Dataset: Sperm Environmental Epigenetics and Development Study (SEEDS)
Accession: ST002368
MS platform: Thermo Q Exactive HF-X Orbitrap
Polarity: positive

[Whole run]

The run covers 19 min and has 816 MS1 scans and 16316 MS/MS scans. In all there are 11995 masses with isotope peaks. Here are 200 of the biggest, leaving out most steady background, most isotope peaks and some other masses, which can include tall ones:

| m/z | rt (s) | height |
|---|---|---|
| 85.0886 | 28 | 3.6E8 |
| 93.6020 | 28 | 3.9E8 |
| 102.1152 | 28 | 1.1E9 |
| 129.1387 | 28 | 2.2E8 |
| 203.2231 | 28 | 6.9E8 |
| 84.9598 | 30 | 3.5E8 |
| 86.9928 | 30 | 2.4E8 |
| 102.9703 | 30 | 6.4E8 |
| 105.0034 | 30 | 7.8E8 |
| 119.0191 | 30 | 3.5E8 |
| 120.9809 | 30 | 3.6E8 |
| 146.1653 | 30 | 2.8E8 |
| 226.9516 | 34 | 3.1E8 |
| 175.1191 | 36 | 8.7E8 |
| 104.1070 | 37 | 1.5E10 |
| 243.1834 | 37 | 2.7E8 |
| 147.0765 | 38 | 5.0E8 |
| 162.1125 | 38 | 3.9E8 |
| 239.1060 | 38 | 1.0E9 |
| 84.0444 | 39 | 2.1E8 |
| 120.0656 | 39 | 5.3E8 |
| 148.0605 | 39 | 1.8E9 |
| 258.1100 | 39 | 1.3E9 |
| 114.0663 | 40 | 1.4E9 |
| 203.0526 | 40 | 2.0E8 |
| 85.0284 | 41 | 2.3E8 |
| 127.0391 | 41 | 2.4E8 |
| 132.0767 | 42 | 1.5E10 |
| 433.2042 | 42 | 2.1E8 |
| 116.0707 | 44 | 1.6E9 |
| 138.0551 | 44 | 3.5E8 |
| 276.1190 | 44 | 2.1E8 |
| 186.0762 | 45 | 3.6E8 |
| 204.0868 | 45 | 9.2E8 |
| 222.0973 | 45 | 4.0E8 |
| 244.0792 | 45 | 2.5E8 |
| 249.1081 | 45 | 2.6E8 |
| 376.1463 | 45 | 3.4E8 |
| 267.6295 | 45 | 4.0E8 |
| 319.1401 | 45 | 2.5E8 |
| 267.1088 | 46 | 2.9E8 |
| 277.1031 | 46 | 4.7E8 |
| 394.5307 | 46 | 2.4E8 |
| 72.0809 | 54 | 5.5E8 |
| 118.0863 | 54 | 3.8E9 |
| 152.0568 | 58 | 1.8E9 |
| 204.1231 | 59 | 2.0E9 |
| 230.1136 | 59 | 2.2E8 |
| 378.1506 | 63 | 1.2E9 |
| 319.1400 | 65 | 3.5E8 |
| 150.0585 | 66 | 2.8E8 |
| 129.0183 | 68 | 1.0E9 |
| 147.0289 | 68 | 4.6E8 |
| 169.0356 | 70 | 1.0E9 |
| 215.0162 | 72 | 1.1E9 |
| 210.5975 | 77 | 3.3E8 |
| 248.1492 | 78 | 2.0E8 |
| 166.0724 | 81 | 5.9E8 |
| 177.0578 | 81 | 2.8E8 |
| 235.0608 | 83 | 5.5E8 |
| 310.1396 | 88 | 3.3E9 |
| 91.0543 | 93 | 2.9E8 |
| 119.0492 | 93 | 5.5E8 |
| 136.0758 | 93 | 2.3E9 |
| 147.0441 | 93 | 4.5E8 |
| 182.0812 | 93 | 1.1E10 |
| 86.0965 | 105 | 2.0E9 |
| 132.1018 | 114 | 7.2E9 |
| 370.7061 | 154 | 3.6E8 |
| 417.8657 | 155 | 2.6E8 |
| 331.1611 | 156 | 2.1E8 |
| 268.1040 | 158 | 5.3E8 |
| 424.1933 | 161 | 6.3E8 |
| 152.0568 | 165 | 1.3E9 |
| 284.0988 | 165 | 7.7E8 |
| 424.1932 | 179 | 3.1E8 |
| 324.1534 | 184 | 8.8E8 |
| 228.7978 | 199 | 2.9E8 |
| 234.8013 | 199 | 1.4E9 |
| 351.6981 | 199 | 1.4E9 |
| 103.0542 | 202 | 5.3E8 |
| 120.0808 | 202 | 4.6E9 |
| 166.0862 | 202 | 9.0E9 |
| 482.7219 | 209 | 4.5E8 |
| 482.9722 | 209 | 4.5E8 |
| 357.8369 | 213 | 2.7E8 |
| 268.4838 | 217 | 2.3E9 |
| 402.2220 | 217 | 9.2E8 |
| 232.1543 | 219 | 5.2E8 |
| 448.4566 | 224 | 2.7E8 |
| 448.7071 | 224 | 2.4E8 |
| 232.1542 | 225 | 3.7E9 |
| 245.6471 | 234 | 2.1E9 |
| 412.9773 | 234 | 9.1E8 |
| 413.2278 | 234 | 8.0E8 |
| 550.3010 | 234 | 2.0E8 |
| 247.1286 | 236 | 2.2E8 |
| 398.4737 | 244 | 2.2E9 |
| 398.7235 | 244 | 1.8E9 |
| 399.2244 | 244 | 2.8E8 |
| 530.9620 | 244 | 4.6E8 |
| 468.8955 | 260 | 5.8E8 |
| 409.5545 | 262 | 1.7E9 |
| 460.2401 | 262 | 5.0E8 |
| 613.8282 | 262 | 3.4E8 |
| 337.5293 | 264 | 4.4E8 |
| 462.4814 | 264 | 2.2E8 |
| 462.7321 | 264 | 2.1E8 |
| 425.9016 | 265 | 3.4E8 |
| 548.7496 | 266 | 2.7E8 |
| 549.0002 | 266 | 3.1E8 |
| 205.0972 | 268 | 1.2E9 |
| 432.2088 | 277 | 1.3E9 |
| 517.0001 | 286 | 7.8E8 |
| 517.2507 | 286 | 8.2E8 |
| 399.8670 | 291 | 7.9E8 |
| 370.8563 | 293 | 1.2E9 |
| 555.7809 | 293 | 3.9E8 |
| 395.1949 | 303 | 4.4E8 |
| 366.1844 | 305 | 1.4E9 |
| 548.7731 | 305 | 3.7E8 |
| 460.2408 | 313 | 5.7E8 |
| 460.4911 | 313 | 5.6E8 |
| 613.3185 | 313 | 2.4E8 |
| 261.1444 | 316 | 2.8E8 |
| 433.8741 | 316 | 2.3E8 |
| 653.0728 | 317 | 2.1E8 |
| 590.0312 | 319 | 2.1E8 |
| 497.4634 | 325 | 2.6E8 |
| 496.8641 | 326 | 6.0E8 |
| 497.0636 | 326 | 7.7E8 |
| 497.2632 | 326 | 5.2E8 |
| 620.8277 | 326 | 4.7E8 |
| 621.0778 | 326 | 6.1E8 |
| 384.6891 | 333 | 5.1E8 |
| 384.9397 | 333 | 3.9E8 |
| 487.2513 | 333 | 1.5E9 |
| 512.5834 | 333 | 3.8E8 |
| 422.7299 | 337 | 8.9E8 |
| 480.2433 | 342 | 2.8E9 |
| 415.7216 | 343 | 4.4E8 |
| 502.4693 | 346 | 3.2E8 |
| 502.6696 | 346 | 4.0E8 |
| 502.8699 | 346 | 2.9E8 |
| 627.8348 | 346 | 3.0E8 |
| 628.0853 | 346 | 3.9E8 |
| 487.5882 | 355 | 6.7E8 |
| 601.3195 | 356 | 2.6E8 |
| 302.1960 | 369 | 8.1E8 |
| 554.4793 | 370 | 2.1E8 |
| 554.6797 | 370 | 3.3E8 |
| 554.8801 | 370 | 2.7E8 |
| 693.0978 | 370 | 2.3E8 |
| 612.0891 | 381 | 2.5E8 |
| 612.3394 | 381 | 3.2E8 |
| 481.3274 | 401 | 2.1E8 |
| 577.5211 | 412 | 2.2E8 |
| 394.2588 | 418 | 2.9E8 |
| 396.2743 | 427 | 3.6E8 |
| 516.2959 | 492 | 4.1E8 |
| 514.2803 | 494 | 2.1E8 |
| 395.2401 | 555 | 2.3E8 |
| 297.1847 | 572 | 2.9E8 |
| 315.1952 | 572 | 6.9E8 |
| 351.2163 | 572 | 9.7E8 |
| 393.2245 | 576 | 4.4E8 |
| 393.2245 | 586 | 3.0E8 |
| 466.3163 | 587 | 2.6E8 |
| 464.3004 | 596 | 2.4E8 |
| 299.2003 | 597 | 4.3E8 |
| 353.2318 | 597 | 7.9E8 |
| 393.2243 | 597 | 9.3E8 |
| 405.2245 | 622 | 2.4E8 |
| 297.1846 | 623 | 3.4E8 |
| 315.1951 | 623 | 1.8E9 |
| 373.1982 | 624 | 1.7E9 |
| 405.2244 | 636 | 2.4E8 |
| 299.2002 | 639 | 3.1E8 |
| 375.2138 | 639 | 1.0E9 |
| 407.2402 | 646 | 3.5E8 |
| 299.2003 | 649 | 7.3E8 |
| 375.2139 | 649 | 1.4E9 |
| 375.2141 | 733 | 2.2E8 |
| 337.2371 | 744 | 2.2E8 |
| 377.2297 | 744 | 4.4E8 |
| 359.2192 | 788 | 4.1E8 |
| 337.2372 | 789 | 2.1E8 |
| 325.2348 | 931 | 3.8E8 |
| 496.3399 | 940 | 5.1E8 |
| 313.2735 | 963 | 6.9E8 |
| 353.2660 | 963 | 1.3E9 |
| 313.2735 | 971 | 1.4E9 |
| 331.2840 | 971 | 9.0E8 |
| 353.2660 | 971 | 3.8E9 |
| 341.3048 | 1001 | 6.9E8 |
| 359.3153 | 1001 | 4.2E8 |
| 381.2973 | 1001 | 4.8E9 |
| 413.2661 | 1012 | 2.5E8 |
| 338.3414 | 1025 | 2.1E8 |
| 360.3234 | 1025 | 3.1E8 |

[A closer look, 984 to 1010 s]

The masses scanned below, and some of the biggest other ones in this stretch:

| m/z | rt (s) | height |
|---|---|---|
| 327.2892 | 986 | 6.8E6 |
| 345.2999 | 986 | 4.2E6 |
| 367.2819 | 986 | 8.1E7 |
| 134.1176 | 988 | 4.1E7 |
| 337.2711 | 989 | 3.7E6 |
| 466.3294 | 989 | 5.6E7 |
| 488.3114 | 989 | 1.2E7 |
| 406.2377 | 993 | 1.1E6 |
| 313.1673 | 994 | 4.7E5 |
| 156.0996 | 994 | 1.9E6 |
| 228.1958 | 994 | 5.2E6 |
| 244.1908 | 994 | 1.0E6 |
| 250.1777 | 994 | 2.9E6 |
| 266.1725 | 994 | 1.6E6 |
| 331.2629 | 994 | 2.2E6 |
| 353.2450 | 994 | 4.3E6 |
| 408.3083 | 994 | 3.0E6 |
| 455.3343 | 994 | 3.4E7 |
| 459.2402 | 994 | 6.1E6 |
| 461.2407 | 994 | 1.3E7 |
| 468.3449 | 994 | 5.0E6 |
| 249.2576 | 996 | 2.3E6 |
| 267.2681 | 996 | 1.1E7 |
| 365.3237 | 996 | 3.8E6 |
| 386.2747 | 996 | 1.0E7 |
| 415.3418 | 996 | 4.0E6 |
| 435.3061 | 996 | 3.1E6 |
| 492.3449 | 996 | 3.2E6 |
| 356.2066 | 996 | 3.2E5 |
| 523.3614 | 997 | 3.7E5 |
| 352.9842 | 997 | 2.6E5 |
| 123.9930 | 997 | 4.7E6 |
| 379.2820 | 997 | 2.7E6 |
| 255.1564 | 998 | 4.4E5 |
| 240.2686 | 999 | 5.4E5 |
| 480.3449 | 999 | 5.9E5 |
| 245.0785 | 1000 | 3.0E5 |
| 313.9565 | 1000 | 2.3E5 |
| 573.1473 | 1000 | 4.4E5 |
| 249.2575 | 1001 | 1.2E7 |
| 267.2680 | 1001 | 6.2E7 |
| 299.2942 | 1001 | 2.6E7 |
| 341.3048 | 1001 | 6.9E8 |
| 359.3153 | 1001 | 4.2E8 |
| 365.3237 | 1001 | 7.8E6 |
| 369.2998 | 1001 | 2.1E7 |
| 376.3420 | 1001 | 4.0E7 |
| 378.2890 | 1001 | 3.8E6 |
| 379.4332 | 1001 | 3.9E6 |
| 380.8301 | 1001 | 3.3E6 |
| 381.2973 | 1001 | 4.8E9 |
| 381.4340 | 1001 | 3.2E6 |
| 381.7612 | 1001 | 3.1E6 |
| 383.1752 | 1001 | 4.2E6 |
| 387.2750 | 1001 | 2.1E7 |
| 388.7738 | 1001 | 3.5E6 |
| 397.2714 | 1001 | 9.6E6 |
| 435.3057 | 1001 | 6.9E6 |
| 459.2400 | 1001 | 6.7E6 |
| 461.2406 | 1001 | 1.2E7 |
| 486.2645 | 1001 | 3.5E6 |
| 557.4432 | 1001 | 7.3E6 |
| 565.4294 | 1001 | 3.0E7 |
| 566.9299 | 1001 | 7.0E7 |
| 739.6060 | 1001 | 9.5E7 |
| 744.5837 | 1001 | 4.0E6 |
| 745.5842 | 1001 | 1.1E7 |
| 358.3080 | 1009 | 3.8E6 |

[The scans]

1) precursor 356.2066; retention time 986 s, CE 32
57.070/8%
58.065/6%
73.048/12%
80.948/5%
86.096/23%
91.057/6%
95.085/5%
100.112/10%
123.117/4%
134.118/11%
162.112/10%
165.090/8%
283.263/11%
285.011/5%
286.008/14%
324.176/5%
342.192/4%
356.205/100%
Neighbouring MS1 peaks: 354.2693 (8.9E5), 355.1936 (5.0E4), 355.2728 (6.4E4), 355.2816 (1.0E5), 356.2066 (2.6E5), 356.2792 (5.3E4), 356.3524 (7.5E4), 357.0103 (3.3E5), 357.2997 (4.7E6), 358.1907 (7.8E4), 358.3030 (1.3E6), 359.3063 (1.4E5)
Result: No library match. No formula scored well. Fragments with one fitting formula: 134.118 C6H16NO2+, 123.117 C9H15+, 100.112 C6H14N+, 95.085 C7H11+, 86.096 C5H12N+, 58.065 C3H8N+, 57.070 C4H9+. Commonly read as 86.096 (leucine or isoleucine immonium), though other structures fit.

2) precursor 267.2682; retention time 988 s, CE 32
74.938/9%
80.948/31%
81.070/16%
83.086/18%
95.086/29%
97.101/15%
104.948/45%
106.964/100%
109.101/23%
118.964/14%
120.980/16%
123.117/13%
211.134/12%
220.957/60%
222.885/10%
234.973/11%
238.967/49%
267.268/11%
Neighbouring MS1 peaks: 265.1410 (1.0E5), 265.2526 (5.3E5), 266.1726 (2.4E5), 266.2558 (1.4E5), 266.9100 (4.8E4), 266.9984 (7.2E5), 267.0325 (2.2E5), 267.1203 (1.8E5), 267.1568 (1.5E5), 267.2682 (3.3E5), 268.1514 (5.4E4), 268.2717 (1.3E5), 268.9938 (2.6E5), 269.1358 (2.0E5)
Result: Tentative composition C18H35O+. Much of the strong signal is not assigned to this ion. The spectrum may be mixed.

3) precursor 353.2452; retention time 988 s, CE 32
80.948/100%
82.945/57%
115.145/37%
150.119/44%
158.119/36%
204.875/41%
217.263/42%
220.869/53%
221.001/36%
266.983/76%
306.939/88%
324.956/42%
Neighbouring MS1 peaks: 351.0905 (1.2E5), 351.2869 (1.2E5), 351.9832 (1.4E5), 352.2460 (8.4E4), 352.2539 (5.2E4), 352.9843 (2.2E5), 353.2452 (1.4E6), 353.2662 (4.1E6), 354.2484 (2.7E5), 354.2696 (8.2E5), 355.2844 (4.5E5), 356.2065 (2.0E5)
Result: Ion formula C22H34NaO2+; adduct and structure open. This ion alone may not settle the call. The spectrum may be mixed.

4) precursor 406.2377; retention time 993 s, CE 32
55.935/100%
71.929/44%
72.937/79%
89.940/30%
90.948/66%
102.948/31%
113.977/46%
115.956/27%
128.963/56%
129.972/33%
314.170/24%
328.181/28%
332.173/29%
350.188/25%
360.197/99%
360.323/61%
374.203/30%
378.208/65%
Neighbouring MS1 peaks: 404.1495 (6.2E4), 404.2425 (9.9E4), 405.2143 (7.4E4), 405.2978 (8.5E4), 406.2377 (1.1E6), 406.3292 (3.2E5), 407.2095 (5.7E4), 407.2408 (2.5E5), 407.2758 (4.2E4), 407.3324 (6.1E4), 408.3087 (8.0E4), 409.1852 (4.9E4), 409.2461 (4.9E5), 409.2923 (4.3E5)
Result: Probably not a sample metabolite as such: iron adduct ion, FeC18H39N4ONa+. (p = 0.86)

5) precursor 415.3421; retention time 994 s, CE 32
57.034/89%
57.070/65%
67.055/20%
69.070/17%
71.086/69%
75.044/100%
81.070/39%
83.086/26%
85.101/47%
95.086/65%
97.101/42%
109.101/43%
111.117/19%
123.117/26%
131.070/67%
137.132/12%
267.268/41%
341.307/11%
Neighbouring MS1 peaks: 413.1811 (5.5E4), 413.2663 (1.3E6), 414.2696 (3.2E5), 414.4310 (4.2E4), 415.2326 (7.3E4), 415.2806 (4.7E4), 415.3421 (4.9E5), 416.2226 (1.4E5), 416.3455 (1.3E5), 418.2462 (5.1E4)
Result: Likely formula C24H46O5 ([M+H]+, ion C24H47O5+). (p = 0.80). Class: Glycerolipids.
Ranked candidates for C24H48O6 [M+H-H2O]+:
- 3-(2,3-Dihydroxypropoxy)-2-hydroxypropyl stearate, CCCCCCCCCCCCCCCCCC(=O)OCC(O)COCC(O)CO, p=11%
- [2-(2,3-dihydroxypropoxy)-3-hydroxypropyl] octadecanoate, CCCCCCCCCCCCCCCCCC(=O)OCC(CO)OCC(O)CO, p=3%
- other, p=86%
Assigned peaks:
- 57.034 C3H5O+
- 57.070 C4H9+
- 67.055 C5H7+
- 69.070 C5H9+
- 71.086 C5H11+
- 75.044 C3H7O2+
- 81.070 C6H9+
- 83.086 C6H11+
- 85.101 C6H13+
- 95.086 C7H11+
- 97.101 C7H13+
- 109.101 C8H13+
- 111.117 C8H15+
- 123.117 C9H15+
- 131.070 C6H11O3+
- 137.132 C10H17+
- 267.268 C18H35O+

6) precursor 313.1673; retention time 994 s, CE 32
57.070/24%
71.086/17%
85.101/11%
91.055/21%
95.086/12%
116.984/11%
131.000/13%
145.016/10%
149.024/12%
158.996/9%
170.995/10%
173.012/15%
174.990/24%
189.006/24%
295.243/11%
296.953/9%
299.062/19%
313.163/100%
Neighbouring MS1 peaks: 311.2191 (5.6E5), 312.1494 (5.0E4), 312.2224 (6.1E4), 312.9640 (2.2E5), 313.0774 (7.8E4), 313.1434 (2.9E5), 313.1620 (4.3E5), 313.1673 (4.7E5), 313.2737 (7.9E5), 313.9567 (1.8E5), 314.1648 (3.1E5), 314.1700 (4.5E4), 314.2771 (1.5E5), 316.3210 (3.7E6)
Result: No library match. No formula scored well. Fragments with one fitting formula: 95.086 C7H11+, 91.055 C7H7+, 85.101 C6H13+, 71.086 C5H11+, 57.070 C4H9+. Commonly read as 91.055 (benzyl or tropylium), though other structures fit. The spectrum may be mixed.

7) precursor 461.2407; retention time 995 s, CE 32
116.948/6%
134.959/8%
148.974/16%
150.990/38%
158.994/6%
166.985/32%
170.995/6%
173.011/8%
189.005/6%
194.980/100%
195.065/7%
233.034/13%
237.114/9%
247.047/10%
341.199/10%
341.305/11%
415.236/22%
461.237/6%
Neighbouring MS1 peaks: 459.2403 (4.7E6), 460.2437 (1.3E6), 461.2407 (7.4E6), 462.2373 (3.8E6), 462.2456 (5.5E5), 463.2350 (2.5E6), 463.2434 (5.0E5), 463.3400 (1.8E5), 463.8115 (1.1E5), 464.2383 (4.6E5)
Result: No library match. Formula candidates: C22H38ClN2O6+ 0.36. Neutral losses: CH2O2 to 415.236.

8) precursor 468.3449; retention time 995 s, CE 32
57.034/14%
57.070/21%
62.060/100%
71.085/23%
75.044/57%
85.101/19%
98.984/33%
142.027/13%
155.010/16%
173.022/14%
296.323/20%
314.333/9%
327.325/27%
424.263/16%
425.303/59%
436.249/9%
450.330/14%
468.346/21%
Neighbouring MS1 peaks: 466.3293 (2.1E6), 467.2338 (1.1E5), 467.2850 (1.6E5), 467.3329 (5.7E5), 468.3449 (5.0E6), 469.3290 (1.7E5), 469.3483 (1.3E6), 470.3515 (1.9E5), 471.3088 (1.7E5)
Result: Tentatively the lipid LPE O-18:0 (C23H50NO6P, [M+H]+). (p = 0.69).
Assigned peaks:
- 57.034 C3H5O+
- 57.070 C4H9+
- 62.060 C2H8NO+
- 71.085 C5H11+
- 75.044 C3H7O2+
- 85.101 C6H13+
- 98.984 H4O4P+
- 142.027 C2H9NO4P+
- 155.010 C3H8O5P+
- 327.325 C21H43O2+
- 425.303 C21H46O6P+
- 468.346 C23H51NO6P+ precursor

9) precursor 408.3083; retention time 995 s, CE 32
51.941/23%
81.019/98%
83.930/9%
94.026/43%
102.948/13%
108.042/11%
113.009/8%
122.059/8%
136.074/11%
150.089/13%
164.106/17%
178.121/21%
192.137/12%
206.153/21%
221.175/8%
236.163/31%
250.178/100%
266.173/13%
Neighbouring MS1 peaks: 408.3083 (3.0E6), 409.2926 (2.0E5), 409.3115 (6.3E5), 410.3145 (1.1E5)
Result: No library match. No formula scored well.

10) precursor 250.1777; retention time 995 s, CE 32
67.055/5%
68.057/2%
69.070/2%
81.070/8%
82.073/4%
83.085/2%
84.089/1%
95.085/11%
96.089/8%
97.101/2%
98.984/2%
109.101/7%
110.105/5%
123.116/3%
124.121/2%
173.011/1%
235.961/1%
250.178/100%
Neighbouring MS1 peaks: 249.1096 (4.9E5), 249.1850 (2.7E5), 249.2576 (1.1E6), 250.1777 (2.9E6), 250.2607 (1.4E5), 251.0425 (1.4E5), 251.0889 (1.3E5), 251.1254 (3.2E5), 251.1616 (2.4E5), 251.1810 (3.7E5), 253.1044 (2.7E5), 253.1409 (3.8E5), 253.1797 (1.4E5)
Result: [M+Na]+ of C13H25NO2; a weak lead is 13-aminotridec-8-enoic acid, NCCCCC=CCCCCCCC(=O)O or something close to it. (p = 0.64). Class: Fatty Acyls. This ion alone may not settle the call.
Assigned peaks:
- 67.055 C5H7+
- 69.070 C5H9+
- 81.070 C6H9+
- 83.085 C6H11+
- 95.085 C7H11+
- 97.101 C7H13+
- 109.101 C8H13+
- 123.116 C9H15+
- 250.178 C13H25NNaO2+ precursor

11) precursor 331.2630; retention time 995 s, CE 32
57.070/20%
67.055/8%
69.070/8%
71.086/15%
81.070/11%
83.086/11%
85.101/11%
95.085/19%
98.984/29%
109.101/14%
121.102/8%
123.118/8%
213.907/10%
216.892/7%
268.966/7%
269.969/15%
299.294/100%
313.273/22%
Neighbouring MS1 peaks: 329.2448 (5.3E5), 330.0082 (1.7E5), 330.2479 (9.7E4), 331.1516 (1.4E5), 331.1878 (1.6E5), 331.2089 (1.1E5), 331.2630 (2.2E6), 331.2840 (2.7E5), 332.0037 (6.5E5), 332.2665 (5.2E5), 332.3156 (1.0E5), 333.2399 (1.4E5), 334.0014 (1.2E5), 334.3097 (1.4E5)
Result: Tentative composition C22H35O2+.

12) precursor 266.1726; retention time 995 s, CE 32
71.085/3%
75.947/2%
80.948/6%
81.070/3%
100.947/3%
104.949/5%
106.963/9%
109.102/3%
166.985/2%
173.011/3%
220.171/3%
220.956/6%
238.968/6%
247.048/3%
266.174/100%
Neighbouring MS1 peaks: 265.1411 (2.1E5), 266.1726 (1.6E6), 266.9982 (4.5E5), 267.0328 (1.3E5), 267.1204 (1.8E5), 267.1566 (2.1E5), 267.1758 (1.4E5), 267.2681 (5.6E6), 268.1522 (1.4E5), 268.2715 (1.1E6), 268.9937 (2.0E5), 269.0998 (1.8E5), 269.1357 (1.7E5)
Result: Ion formula C13H25NNaO3+; adduct and structure open. This ion alone may not settle the call.

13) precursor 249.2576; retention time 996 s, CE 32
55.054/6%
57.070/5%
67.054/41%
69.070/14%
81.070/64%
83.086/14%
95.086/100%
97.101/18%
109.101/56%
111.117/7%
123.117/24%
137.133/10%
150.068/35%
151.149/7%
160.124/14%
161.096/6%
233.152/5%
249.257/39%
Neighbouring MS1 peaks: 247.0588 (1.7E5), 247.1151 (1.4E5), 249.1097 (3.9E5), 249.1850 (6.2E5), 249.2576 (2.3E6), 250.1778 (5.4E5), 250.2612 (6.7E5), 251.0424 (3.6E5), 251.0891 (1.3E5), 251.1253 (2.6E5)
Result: Ion formula C18H33+; adduct and structure open. (p = 1.00).
Assigned peaks:
- 55.054 C4H7+
- 57.070 C4H9+
- 67.054 C5H7+
- 69.070 C5H9+
- 81.070 C6H9+
- 83.086 C6H11+
- 95.086 C7H11+
- 97.101 C7H13+
- 109.101 C8H13+
- 111.117 C8H15+
- 123.117 C9H15+
- 137.133 C10H17+
- 151.149 C11H19+
- 249.257 C18H33+ precursor

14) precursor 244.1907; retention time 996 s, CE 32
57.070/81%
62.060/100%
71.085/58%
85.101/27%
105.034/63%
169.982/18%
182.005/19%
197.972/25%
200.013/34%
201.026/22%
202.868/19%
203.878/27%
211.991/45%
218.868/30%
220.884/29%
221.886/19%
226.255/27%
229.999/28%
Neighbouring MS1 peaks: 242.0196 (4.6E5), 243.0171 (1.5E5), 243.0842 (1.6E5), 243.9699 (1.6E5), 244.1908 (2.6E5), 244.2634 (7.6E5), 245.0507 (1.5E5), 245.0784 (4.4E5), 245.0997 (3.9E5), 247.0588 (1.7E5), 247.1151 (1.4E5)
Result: Likely formula C13H25NO3 ([M+H]+, ion C13H26NO3+). The spectrum may be mixed.

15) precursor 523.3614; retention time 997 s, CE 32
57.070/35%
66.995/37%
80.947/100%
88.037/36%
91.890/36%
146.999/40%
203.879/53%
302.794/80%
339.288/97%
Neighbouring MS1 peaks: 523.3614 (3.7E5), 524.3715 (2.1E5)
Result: Ion formula C28H52NaO7+; adduct and structure open. This scan alone may not settle the call.

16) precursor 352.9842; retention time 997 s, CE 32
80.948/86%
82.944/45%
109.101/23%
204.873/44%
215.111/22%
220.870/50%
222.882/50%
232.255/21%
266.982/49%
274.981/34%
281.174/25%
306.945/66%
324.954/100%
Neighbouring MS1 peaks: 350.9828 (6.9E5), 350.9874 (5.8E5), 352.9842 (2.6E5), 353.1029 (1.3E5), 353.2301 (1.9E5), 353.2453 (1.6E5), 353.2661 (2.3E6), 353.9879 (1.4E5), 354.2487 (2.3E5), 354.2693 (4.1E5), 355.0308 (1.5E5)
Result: Reads as inorganic or metal-containing ion. (p = 0.80) The spectrum may be mixed.

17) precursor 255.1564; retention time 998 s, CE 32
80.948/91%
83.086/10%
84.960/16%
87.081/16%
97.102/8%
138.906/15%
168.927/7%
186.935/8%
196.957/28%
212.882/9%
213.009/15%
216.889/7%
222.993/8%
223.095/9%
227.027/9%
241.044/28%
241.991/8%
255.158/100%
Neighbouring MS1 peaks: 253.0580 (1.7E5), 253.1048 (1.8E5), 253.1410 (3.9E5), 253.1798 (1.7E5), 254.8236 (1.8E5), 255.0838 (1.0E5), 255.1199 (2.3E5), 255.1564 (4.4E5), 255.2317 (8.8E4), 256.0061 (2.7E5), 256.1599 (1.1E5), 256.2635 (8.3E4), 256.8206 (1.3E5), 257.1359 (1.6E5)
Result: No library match. No formula scored well. Fragments with one fitting formula: 87.081 C5H11O+, 83.086 C6H11+. The spectrum may be mixed.

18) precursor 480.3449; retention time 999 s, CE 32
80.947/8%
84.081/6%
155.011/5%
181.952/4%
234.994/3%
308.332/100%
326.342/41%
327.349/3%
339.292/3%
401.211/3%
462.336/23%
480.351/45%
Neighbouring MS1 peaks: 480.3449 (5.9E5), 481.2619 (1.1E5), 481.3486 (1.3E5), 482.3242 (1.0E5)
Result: Probably LPE O-19:1, C24H50NO6P, as [M+H]+. (p = 0.86).
Assigned peaks:
- 84.081 C5H10N+
- 155.011 C3H8O5P+
- 308.332 C21H42N+
- 326.342 C21H44NO+
- 462.336 C24H49NO5P+

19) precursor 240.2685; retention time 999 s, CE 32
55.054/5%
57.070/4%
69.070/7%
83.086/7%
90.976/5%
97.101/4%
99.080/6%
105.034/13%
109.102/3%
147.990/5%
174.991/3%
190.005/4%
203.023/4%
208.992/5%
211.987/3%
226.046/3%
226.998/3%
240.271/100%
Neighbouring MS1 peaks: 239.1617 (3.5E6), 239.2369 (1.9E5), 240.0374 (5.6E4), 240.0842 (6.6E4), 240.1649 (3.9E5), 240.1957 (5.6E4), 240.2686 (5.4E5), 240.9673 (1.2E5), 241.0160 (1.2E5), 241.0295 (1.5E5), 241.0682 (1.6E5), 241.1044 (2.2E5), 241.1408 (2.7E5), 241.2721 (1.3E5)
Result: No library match. No formula scored well. Fragments with one fitting formula: 97.101 C7H13+, 83.086 C6H11+, 69.070 C5H9+, 57.070 C4H9+, 55.054 C4H7+. The spectrum may be mixed.

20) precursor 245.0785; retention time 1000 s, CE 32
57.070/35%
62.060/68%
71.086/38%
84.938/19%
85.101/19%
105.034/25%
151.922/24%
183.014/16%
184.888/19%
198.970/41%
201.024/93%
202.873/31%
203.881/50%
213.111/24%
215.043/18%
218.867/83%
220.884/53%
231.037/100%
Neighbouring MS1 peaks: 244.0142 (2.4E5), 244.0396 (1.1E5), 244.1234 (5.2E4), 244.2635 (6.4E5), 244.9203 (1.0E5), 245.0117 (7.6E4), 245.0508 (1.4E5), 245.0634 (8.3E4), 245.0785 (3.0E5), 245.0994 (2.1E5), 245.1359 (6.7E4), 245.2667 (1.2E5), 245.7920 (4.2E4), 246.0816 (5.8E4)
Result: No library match. No formula scored well. Fragments with one fitting formula: 85.101 C6H13+, 71.086 C5H11+, 62.060 C2H8NO+, 57.070 C4H9+. The spectrum may be mixed.

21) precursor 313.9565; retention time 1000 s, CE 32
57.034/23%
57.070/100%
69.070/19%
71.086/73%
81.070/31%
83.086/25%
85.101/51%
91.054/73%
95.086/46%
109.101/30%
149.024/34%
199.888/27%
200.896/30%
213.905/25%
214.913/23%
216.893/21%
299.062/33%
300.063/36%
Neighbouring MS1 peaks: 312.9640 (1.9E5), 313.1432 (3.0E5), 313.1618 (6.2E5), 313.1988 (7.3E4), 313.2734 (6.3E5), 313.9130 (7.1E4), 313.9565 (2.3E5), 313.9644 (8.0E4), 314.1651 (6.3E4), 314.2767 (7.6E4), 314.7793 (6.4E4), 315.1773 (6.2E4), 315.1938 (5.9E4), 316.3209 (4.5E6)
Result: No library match. No formula scored well. Fragments with one fitting formula: 109.101 C8H13+, 95.086 C7H11+, 91.054 C7H7+, 85.101 C6H13+, 83.086 C6H11+, 81.070 C6H9+, 71.086 C5H11+, 69.070 C5H9+, 57.070 C4H9+, 57.034 C3H5O+. Commonly read as 91.054 (benzyl or tropylium), though other structures fit. The spectrum may be mixed.

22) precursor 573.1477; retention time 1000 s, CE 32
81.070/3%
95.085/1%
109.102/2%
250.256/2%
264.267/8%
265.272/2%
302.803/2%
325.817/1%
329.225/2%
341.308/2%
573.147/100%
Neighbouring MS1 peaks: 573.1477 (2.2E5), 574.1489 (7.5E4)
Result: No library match. No formula scored well. Fragments with one fitting formula: 109.102 C8H13+, 81.070 C6H9+.

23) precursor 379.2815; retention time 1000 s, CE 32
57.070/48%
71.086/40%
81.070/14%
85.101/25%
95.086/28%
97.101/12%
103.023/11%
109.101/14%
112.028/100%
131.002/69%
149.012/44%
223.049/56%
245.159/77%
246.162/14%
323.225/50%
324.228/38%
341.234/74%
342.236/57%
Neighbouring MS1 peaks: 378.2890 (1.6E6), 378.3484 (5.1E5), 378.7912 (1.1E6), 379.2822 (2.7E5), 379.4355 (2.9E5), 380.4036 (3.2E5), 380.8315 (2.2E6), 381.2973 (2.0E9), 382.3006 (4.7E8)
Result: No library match. No formula scored well. Fragments with one fitting formula: 109.101 C8H13+, 97.101 C7H13+, 95.086 C7H11+, 85.101 C6H13+, 81.070 C6H9+, 71.086 C5H11+, 57.070 C4H9+. The spectrum may be mixed.

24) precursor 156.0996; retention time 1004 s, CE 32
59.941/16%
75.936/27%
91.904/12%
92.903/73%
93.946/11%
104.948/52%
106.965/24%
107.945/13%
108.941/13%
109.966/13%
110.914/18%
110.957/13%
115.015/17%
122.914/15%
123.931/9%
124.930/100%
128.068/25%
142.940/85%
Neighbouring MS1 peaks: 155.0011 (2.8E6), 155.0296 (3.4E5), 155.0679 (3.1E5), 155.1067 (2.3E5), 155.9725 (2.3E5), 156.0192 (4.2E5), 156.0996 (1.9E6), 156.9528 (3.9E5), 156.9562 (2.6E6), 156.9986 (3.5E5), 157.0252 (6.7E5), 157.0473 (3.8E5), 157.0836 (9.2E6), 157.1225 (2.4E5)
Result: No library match. No formula scored well. Neutral losses: C2H4 to 128.068.

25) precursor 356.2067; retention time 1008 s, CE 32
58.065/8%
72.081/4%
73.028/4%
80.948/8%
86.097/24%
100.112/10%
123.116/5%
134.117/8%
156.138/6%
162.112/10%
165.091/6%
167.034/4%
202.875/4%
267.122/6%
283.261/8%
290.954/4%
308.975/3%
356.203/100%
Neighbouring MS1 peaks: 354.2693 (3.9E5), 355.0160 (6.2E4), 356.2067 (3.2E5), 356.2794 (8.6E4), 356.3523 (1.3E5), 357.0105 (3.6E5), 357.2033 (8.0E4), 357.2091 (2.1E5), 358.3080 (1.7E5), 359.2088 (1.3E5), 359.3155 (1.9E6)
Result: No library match. No formula scored well. Fragments with one fitting formula: 156.138 C9H18NO+, 134.117 C6H16NO2+, 100.112 C6H14N+, 86.097 C5H12N+, 73.028 C3H5O2+, 72.081 C4H10N+, 58.065 C3H8N+. Commonly read as 86.097 (leucine or isoleucine immonium), though other structures fit.

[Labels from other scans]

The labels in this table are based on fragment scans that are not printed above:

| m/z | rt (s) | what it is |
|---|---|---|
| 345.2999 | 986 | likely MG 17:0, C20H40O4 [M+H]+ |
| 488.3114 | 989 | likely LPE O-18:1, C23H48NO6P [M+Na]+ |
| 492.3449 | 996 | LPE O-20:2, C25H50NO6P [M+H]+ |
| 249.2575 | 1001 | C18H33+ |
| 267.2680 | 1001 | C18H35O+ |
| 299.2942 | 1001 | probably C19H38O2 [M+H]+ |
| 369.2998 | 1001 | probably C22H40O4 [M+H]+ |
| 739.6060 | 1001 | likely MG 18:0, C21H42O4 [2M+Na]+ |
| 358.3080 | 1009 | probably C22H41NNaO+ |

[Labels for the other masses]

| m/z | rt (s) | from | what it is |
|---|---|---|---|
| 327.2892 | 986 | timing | probably [M+H-H2O]+ of the molecule that gives 345.2999 (likely MG 17:0) |
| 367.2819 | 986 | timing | probably [M+Na]+ of the molecule that gives 345.2999 (likely MG 17:0) |
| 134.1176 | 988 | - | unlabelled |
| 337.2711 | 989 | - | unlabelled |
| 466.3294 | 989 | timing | probably [M+H]+ of the molecule that gives 488.3114 (likely LPE O-18:1) |
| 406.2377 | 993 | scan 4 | probably an iron adduct ion |
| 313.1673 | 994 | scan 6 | unlabelled |
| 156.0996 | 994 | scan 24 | unlabelled |
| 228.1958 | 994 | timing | probably [M+H]+ of the molecule that gives 250.1777 (tentatively 13-aminotridec-8-enoic acid or an isomer) |
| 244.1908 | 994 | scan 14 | probably C13H25NO3 [M+H]+ (the spectrum may be mixed) |
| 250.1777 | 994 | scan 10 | tentatively 13-aminotridec-8-enoic acid or an isomer, C13H25NO2 [M+Na]+ |
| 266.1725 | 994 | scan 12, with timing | probably [M+Na]+ of the molecule that gives 244.1908 (C13H25NO3) |
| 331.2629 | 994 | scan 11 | tentatively C22H35O2+ |
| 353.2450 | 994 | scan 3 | probably C22H34NaO2+ (the spectrum may be mixed) |
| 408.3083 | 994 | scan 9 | unlabelled |
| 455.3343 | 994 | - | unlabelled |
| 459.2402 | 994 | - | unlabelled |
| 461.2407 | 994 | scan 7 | unlabelled |
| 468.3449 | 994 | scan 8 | tentatively LPE O-18:0, C23H50NO6P [M+H]+ |
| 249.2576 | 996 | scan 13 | C18H33+ |
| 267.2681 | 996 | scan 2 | tentatively C18H35O+ (the spectrum may be mixed) |
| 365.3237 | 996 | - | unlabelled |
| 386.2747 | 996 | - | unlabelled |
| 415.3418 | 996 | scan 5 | probably C24H46O5 [M+H]+ |
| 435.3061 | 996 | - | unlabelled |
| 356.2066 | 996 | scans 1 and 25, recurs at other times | unlabelled (perhaps background, or a peak's tail) |
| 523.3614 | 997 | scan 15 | probably C28H52NaO7+ |
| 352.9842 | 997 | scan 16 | probably an inorganic or metal-containing ion |
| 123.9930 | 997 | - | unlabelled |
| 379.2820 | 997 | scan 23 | unlabelled |
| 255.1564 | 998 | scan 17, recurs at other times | unlabelled (perhaps background, or a peak's tail) |
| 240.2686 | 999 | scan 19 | unlabelled |
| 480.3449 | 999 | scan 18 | likely LPE O-19:1, C24H50NO6P [M+H]+ |
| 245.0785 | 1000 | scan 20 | unlabelled |
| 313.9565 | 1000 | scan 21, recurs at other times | unlabelled (perhaps background, or a peak's tail) |
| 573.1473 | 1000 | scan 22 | unlabelled |
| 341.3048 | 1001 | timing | probably [M+H-H2O]+ of the molecule that gives 739.6060 (likely MG 18:0) |
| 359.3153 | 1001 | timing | probably [M+H]+ of the molecule that gives 739.6060 (likely MG 18:0) |
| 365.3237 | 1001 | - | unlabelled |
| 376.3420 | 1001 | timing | probably [M+NH4]+ of the molecule that gives 739.6060 (likely MG 18:0) |
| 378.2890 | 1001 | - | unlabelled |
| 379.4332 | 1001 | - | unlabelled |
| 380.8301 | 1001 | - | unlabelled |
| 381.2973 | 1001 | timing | probably [M+Na]+ of the molecule that gives 739.6060 (likely MG 18:0) |
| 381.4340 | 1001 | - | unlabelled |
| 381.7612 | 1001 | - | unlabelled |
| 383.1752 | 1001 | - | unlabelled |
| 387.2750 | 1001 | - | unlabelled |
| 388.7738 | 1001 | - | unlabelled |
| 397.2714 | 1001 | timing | probably [M+K]+ of the molecule that gives 739.6060 (likely MG 18:0) |
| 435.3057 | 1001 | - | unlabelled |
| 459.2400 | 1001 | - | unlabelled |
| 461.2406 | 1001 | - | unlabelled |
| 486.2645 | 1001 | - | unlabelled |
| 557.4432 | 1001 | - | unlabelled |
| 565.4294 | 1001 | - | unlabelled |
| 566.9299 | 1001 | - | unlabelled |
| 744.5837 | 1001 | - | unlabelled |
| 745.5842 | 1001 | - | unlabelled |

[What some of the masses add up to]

- At 986 s, 3 masses probably come from one molecule, likely MG 17:0 (C20H40O4): 345.2999 [M+H]+, 367.2819 [M+Na]+ and 327.2892 [M+H-H2O]+.
- At 989 s, 2 masses probably come from one molecule, likely LPE O-18:1 (C23H48NO6P): 488.3114 [M+Na]+ and 466.3294 [M+H]+.
- At 994 s, 2 masses probably come from one molecule, tentatively 13-aminotridec-8-enoic acid or an isomer (C13H25NO2): 250.1777 [M+Na]+ and 228.1958 [M+H]+.
- At 994 s, 2 masses probably come from one molecule, C13H25NO3: 244.1908 [M+H]+ and 266.1725 [M+Na]+.
- At 1001 s, 6 masses probably come from one molecule, likely MG 18:0 (C21H42O4): 739.6060 [2M+Na]+, 359.3153 [M+H]+, 381.2973 [M+Na]+, 376.3420 [M+NH4]+, 397.2714 [M+K]+ and 341.3048 [M+H-H2O]+.